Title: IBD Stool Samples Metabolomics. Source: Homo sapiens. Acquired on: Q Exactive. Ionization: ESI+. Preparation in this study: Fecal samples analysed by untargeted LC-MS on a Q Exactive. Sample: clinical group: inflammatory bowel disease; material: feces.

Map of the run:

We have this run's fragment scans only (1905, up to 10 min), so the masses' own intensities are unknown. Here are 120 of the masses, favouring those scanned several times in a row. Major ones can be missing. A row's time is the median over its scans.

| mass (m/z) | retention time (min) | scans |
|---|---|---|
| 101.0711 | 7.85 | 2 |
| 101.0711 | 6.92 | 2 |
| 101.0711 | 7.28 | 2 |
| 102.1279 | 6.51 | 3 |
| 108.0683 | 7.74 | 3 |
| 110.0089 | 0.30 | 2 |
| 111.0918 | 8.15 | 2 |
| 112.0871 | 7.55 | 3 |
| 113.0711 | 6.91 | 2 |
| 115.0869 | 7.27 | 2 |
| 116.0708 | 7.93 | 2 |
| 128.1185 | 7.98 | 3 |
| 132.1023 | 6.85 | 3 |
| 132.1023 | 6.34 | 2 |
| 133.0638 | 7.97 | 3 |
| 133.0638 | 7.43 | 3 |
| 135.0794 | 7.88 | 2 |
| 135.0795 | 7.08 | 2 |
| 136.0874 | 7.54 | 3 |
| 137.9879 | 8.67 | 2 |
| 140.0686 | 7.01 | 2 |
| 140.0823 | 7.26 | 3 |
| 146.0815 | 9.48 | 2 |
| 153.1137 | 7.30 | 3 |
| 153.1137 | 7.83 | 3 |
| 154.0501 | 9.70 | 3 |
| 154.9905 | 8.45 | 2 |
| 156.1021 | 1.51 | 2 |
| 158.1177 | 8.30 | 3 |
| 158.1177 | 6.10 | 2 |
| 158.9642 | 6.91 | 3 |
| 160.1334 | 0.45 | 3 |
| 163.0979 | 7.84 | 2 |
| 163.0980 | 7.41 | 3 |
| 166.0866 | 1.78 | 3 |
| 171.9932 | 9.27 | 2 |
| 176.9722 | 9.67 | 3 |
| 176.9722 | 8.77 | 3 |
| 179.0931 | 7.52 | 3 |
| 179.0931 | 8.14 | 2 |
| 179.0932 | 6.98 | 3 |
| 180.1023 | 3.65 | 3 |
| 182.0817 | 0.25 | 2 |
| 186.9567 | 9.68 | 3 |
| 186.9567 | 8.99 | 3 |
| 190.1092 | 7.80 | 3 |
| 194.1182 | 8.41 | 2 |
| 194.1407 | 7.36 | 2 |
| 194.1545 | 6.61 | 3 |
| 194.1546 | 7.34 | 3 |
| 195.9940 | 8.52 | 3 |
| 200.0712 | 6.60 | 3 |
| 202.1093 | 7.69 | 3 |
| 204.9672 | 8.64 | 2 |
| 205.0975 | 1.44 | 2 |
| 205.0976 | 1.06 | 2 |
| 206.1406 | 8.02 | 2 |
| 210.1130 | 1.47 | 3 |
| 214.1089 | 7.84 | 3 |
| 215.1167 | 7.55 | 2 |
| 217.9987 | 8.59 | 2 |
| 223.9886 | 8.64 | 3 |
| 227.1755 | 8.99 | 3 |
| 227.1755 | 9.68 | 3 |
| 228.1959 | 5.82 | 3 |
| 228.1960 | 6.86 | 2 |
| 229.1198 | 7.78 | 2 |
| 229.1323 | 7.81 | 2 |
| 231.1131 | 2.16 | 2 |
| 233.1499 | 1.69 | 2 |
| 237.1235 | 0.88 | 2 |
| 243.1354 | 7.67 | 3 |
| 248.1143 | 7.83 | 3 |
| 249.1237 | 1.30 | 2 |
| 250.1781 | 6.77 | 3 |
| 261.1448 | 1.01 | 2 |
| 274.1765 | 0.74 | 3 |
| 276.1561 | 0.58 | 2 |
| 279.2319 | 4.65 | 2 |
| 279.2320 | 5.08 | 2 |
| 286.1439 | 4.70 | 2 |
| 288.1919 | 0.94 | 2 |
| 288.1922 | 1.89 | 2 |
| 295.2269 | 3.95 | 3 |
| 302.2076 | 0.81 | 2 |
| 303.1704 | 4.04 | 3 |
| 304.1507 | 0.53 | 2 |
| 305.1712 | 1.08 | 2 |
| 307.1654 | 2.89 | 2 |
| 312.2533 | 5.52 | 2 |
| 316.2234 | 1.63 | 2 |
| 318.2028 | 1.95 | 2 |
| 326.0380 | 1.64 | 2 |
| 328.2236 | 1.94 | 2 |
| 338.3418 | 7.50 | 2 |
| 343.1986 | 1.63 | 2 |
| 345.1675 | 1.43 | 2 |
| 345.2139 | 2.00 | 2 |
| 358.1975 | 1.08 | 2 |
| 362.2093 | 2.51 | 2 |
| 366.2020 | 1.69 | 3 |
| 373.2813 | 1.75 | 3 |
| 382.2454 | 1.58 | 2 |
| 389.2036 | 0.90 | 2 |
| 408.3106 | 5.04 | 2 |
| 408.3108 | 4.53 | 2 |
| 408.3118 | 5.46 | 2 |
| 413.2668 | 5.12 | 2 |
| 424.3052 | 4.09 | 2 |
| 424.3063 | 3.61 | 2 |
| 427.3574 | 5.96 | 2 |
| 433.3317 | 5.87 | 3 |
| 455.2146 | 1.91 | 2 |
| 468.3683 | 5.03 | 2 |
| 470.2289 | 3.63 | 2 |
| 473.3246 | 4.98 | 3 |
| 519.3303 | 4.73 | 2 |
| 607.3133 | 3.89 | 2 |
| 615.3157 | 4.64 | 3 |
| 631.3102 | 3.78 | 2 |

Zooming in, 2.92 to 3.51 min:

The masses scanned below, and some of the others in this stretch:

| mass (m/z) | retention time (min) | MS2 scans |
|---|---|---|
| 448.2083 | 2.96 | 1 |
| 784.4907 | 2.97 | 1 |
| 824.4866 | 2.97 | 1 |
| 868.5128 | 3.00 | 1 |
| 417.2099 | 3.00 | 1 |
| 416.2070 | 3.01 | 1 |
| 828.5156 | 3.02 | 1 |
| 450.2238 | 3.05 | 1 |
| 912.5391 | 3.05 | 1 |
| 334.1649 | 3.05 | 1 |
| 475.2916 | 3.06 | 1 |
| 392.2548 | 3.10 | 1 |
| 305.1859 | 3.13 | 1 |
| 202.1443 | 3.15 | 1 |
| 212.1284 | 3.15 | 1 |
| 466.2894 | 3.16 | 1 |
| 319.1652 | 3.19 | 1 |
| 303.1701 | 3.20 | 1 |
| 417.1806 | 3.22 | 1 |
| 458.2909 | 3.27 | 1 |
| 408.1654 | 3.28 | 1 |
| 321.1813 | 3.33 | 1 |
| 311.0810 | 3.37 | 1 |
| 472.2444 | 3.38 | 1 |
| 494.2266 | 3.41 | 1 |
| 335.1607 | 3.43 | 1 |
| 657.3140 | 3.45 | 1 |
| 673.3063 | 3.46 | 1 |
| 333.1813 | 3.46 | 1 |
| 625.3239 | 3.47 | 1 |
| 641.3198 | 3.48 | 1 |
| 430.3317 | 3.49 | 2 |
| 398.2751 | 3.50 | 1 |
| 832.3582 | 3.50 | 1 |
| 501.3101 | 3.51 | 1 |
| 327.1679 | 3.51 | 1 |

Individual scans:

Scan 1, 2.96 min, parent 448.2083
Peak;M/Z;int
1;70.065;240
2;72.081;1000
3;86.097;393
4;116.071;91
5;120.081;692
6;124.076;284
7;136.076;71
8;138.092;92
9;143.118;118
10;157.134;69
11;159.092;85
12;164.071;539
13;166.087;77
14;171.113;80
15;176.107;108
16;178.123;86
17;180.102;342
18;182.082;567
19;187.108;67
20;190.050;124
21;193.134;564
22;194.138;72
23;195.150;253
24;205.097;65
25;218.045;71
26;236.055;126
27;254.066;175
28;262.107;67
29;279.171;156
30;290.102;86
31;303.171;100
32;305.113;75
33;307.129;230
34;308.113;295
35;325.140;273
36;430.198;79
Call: Likely formula C22H29N3O7 ([M+H]+, ion C22H30N3O7+). Confidence 0.72.
Assigned peaks: 70.065: C4H8N+; 72.081: C4H10N+; 86.097: C5H12N+; 116.071: C5H10NO2+; 120.081: C8H10N+; 124.076: C7H10NO+; 136.076: C8H10NO+; 138.092: C8H12NO+; 143.118: C7H15N2O+; 157.134: C8H17N2O+; 159.092: C10H11N2+; 164.071: C9H10NO2+; 166.087: C9H12NO2+; 171.113: C8H15N2O2+; 176.107: C11H14NO+; 178.123: C11H16NO+; 180.102: C10H14NO2+; 182.082: C9H12NO3+; 187.108: C8H15N2O3+; 190.050: C10H8NO3+; 193.134: C11H17N2O+; 195.150: C11H19N2O+; 205.097: C11H13N2O2+; 218.045: C11H8NO4+; 236.055: C11H10NO5+; 254.066: C11H12NO6+; 262.107: C14H16NO4+; 279.171: C15H23N2O3+; 290.102: C15H16NO5+; 303.171: C17H23N2O3+; 305.113: C15H17N2O5+; 307.129: C15H19N2O5+; 308.113: C15H18NO6+; 325.140: C15H21N2O6+; 430.198: C22H28N3O6+

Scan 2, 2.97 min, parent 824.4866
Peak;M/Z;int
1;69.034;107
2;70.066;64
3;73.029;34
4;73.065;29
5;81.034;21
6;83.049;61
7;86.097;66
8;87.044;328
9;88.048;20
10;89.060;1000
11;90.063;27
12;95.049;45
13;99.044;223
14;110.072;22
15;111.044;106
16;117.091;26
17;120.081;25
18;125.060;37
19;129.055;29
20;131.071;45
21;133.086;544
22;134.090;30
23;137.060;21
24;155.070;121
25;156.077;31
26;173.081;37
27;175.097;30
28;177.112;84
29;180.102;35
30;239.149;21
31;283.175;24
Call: Best ion formula, uncertain: C36H74NO19+. Confidence 0.59.
Possible structures for C36H70O19 [M+NH4]+ (probability): 0.09 OCCOCCOCCOCCOCCOCCOCCOCCOC1COC2C(OCCOCCOCCOCCOCCOCCOCCO)COC12 (in silico); 0.03 OCCOCCOCCOCCOCCOCCOCCOCCOCCOC1COC2C(OCCOCCOCCOCCOCCOCCO)COC12 (in silico); 0.88 none of these
Assigned peaks: 69.034: C4H5O+; 83.049: C5H7O+; 87.044: C4H7O2+; 89.060: C4H9O2+; 95.049: C6H7O+; 99.044: C5H7O2+; 111.044: C6H7O2+; 131.071: C6H11O3+; 133.086: C6H13O3+; 155.070: C8H11O3+; 177.112: C8H17O4+

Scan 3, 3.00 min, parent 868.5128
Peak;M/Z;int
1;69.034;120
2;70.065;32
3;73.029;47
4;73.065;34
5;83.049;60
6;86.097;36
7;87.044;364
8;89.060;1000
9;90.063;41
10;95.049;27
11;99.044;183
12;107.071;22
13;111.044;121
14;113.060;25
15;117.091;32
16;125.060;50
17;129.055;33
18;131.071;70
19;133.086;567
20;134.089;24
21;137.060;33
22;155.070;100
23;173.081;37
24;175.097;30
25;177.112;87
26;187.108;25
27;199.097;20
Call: Low-mass fragments fit 155.070 C8H11O3+, 133.086 C6H13O3+, 131.071 C6H11O3+, 111.044 C6H7O2+, 99.044 C5H7O2+, 89.060 C4H9O2+, 87.044 C4H7O2+, 83.049 C5H7O+, 69.034 C4H5O+.

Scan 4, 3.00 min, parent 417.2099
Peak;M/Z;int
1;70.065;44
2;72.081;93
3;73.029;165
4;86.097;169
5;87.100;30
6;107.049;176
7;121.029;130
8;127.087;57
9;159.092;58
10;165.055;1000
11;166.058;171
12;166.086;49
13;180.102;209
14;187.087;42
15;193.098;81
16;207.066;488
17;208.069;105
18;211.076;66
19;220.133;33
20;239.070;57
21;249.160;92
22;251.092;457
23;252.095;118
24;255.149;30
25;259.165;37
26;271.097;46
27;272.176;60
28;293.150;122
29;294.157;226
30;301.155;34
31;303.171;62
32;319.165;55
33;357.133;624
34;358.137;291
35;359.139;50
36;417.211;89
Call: Low-mass fragments fit 159.092 C10H11N2+, 127.087 C6H11N2O+, 107.049 C7H7O+, 86.097 C5H12N+, 73.029 C3H5O2+, 72.081 C4H10N+.

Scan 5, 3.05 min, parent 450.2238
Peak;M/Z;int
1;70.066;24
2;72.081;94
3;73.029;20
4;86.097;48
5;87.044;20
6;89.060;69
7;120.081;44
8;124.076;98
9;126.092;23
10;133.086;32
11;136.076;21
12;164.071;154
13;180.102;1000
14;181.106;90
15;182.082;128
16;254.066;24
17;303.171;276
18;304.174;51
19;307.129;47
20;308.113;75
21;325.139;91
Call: Ranked ion formulas (unconfirmed): C22H32N3O7+, score 0.71. Top candidate: [M+H]+ of C22H31N3O7. If C22H32N3O7+: assigned product ions: 325.139 C15H21N2O6+, 308.113 C15H18NO6+, 307.129 C15H19N2O5+, 303.171 C17H23N2O3+, 182.082 C9H12NO3+, 180.102 C10H14NO2+, 164.071 C9H10NO2+, 124.076 C7H10NO+, 120.081 C8H10N+, 89.060 C4H9O2+, 86.097 C5H12N+, 72.081 C4H10N+.

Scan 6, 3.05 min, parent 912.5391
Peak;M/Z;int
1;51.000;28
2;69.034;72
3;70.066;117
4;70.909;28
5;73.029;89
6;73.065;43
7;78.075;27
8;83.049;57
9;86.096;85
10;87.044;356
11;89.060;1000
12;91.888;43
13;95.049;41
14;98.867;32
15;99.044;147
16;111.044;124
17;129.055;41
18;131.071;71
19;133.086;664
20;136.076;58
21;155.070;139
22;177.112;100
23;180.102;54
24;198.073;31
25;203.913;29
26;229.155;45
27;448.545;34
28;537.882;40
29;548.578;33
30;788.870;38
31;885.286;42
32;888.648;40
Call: Low-mass fragments fit 155.070 C8H11O3+, 136.076 C8H10NO+, 133.086 C6H13O3+, 131.071 C6H11O3+, 111.044 C6H7O2+, 99.044 C5H7O2+, 89.060 C4H9O2+, 87.044 C4H7O2+, 86.096 C5H12N+, 83.049 C5H7O+, 73.029 C3H5O2+, 70.066 C4H8N+, 69.034 C4H5O+.

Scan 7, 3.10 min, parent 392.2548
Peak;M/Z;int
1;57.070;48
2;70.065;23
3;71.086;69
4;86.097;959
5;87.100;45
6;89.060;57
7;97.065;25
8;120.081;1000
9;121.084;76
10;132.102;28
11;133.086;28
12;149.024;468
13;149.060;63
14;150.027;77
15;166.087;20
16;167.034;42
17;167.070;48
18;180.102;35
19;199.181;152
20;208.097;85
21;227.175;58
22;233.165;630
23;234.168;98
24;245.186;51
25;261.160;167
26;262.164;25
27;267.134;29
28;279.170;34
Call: Likely formula C21H33N3O4 ([M+H]+, ion C21H34N3O4+). Confidence 0.97.
Possible structures for C21H33N3O4 [M+H]+ (probability): 0.09 Ile-Phe-Ile, CCC(C)C(N)C(=O)NC(Cc1ccccc1)C(=O)NC(C(=O)O)C(C)CC; 0.07 Leu-Phe-Ile, CCC(C)C(NC(=O)C(Cc1ccccc1)NC(=O)C(N)CC(C)C)C(=O)O; 0.05 Leu-Phe-Leu, CC(C)CC(N)C(=O)NC(Cc1ccccc1)C(=O)NC(CC(C)C)C(=O)O; 0.03 Ile-Phe-Leu, CCC(C)C(N)C(=O)NC(Cc1ccccc1)C(=O)NC(CC(C)C)C(=O)O; 0.76 none of these
Assigned peaks: 57.070: C4H9+; 71.086: C5H11+; 86.097: C5H12N+; 120.081: C8H10N+; 149.024: C8H5O3+; 149.060: C9H9O2+; 167.034: C8H7O4+; 167.070: C9H11O3+; 199.181: C11H23N2O+; 208.097: C11H14NO3+; 227.175: C12H23N2O2+; 233.165: C14H21N2O+; 245.186: C12H25N2O3+; 261.160: C15H21N2O2+

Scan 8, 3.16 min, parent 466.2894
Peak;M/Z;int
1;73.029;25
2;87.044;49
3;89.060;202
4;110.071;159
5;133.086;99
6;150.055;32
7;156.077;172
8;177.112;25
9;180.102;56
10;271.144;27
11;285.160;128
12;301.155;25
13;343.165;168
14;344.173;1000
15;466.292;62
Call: Low-mass fragments fit 156.077 C6H10N3O2+, 133.086 C6H13O3+, 110.071 C5H8N3+, 89.060 C4H9O2+.

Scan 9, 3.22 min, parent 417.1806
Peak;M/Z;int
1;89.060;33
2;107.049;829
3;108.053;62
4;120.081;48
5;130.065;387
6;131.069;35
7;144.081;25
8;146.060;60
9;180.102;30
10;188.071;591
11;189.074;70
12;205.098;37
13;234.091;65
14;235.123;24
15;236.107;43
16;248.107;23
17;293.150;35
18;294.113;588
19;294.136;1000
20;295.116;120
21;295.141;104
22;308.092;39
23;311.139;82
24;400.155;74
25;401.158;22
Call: Best ion formula, uncertain: C25H25N2O4+. Confidence 0.68.
Assigned peaks: 107.049: C7H7O+; 120.081: C8H10N+; 130.065: C9H8N+; 146.060: C9H8NO+; 188.071: C11H10NO2+; 234.091: C16H12NO+; 236.107: C16H14NO+; 294.113: C18H16NO3+; 294.136: C18H18N2O2+•; 311.139: C18H19N2O3+; 400.155: C25H22NO4+

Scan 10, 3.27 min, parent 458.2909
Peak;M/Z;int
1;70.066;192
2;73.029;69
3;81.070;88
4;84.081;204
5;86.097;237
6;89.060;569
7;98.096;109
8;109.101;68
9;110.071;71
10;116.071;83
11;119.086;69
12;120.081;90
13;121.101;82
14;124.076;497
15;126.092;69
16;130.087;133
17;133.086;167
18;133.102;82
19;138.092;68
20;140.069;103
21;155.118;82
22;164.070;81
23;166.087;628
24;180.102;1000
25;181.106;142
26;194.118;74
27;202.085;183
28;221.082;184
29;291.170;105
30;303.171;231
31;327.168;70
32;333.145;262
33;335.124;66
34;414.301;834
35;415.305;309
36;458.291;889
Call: Best ion formula, uncertain: C27H40NO5+. A better scan would help confirm this. Confidence 0.72.
Assigned peaks: 70.066: C4H8N+; 73.029: C3H5O2+; 81.070: C6H9+; 84.081: C5H10N+; 86.097: C5H12N+; 98.096: C6H12N+; 109.101: C8H13+; 116.071: C5H10NO2+; 119.086: C9H11+; 120.081: C8H10N+; 121.101: C9H13+; 124.076: C7H10NO+; 126.092: C7H12NO+; 130.087: C6H12NO2+; 133.102: C10H13+; 138.092: C8H12NO+; 164.070: C9H10NO2+; 166.087: C9H12NO2+; 180.102: C10H14NO2+; 194.118: C11H16NO2+; 221.082: C12H13O4+; 414.301: C26H40NO3+; 458.291: precursor

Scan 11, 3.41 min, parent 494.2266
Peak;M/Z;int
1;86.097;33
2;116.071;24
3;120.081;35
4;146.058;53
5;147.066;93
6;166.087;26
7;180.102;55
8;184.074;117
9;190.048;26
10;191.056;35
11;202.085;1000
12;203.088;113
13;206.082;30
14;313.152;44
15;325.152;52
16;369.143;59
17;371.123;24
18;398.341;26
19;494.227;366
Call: Ranked ion formulas (unconfirmed): C25H33N3NaO6+, score 0.14. Low-mass fragments fit 147.066 C6H11O4+.

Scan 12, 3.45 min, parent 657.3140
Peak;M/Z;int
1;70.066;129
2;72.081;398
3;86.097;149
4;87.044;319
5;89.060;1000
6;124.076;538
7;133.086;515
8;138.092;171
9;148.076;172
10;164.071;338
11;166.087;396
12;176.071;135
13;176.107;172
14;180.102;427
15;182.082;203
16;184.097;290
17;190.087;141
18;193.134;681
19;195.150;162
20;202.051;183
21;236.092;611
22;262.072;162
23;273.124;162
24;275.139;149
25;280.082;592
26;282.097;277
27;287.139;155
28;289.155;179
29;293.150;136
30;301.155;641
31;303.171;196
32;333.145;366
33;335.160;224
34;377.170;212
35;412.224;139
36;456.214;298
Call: Ranked ion formulas (unconfirmed): C33H45N4O10+, score 0.14. Low-mass fragments fit 166.087 C9H12NO2+, 138.092 C8H12NO+, 133.086 C6H13O3+, 124.076 C7H10NO+, 89.060 C4H9O2+, 87.044 C4H7O2+, 86.097 C5H12N+, 72.081 C4H10N+, 70.066 C4H8N+.

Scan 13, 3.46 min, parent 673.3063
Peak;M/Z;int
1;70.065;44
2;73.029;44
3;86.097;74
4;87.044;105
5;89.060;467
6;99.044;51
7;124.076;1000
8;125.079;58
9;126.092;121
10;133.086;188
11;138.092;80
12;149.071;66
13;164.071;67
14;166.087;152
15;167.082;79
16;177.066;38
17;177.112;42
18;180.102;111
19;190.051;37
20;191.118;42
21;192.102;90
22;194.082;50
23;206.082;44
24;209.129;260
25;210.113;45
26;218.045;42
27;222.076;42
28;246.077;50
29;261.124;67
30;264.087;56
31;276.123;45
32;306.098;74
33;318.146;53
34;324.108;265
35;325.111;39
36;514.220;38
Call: Low-mass fragments fit 167.082 C8H11N2O2+, 138.092 C8H12NO+, 133.086 C6H13O3+, 126.092 C7H12NO+, 124.076 C7H10NO+, 99.044 C5H7O2+, 89.060 C4H9O2+, 87.044 C4H7O2+, 86.097 C5H12N+.

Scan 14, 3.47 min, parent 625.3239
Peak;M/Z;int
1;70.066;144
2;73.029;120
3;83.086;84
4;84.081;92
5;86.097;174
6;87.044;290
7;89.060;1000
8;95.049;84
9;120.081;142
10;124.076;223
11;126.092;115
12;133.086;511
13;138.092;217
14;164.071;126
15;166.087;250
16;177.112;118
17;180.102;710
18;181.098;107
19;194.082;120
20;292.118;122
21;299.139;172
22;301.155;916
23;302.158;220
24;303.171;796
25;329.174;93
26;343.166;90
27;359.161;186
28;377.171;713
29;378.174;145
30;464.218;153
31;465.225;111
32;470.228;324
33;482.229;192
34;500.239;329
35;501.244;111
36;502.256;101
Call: Best ion formula, uncertain: C33H45N4O8+. Confidence 0.76.
Assigned peaks: 70.066: C4H8N+; 73.029: C3H5O2+; 83.086: C6H11+; 84.081: C5H10N+; 86.097: C5H12N+; 87.044: C4H7O2+; 95.049: C6H7O+; 120.081: C8H10N+; 124.076: C7H10NO+; 126.092: C7H12NO+; 138.092: C8H12NO+; 164.071: C9H10NO2+; 166.087: C9H12NO2+; 180.102: C10H14NO2+; 181.098: C9H13N2O2+; 194.082: C10H12NO3+; 292.118: C15H18NO5+; 299.139: C17H19N2O3+; 301.155: C17H21N2O3+; 303.171: C17H23N2O3+; 343.166: C19H23N2O4+; 359.161: C19H23N2O5+; 377.171: C19H25N2O6+; 464.218: C26H30N3O5+; 465.225: C23H33N2O8+; 470.228: C25H32N3O6+; 482.229: C26H32N3O6+; 500.239: C26H34N3O7+; 502.256: C26H36N3O7+

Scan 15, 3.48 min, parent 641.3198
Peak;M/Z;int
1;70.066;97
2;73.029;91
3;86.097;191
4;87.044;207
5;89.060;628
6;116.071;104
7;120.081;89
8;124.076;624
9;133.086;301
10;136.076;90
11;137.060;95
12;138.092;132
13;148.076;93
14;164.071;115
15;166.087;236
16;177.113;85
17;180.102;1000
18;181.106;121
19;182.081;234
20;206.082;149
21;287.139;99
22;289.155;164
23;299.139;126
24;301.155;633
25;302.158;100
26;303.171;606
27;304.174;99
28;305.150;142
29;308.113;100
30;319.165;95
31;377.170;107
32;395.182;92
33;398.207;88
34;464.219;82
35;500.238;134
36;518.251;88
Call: Low-mass fragments fit 138.092 C8H12NO+, 137.060 C8H9O2+, 136.076 C8H10NO+, 133.086 C6H13O3+, 124.076 C7H10NO+, 120.081 C8H10N+, 116.071 C5H10NO2+, 89.060 C4H9O2+, 87.044 C4H7O2+, 86.097 C5H12N+, 73.029 C3H5O2+, 70.066 C4H8N+.

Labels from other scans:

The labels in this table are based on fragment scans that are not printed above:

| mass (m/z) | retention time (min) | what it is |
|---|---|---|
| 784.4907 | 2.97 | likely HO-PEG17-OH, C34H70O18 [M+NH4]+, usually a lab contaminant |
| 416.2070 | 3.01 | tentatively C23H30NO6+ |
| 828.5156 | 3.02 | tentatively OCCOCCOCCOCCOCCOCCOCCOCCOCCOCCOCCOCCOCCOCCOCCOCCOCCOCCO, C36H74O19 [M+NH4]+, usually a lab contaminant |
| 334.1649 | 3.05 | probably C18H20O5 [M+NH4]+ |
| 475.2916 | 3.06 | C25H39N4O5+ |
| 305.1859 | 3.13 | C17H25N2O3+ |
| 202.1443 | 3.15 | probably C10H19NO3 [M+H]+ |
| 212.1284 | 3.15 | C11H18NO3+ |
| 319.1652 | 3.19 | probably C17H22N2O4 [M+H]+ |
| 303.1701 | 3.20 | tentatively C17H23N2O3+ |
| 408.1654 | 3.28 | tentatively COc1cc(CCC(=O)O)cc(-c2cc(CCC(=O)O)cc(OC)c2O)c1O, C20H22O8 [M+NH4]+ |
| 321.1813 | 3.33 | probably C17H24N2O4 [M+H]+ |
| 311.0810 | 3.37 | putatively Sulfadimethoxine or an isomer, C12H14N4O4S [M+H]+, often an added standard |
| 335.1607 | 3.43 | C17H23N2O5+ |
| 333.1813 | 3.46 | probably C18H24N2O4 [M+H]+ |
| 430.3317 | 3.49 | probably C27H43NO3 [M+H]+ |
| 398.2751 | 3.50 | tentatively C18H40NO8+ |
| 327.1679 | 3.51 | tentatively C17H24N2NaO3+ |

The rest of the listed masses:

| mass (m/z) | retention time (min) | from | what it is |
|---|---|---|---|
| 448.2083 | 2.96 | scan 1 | probably C22H29N3O7 [M+H]+ |
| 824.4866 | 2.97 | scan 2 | tentatively C36H74NO19+, in a PEG-type series, so probably a contaminant |
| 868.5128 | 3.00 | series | probably a PEG-type polymer or detergent, in a series with steps of C2H4O |
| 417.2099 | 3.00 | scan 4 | no label |
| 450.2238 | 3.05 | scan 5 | no label |
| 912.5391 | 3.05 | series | probably a PEG-type polymer or detergent, in a series with steps of C2H4O |
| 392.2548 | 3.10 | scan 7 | probably C21H33N3O4 [M+H]+ |
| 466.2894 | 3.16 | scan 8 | no label |
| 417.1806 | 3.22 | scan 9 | tentatively C25H25N2O4+ |
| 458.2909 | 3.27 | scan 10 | tentatively C27H40NO5+ |
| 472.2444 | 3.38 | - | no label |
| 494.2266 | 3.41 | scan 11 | no label |
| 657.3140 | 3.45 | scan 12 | no label |
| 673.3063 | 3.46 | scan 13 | no label |
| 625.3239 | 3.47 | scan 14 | tentatively C33H45N4O8+ |
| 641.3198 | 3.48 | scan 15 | no label |
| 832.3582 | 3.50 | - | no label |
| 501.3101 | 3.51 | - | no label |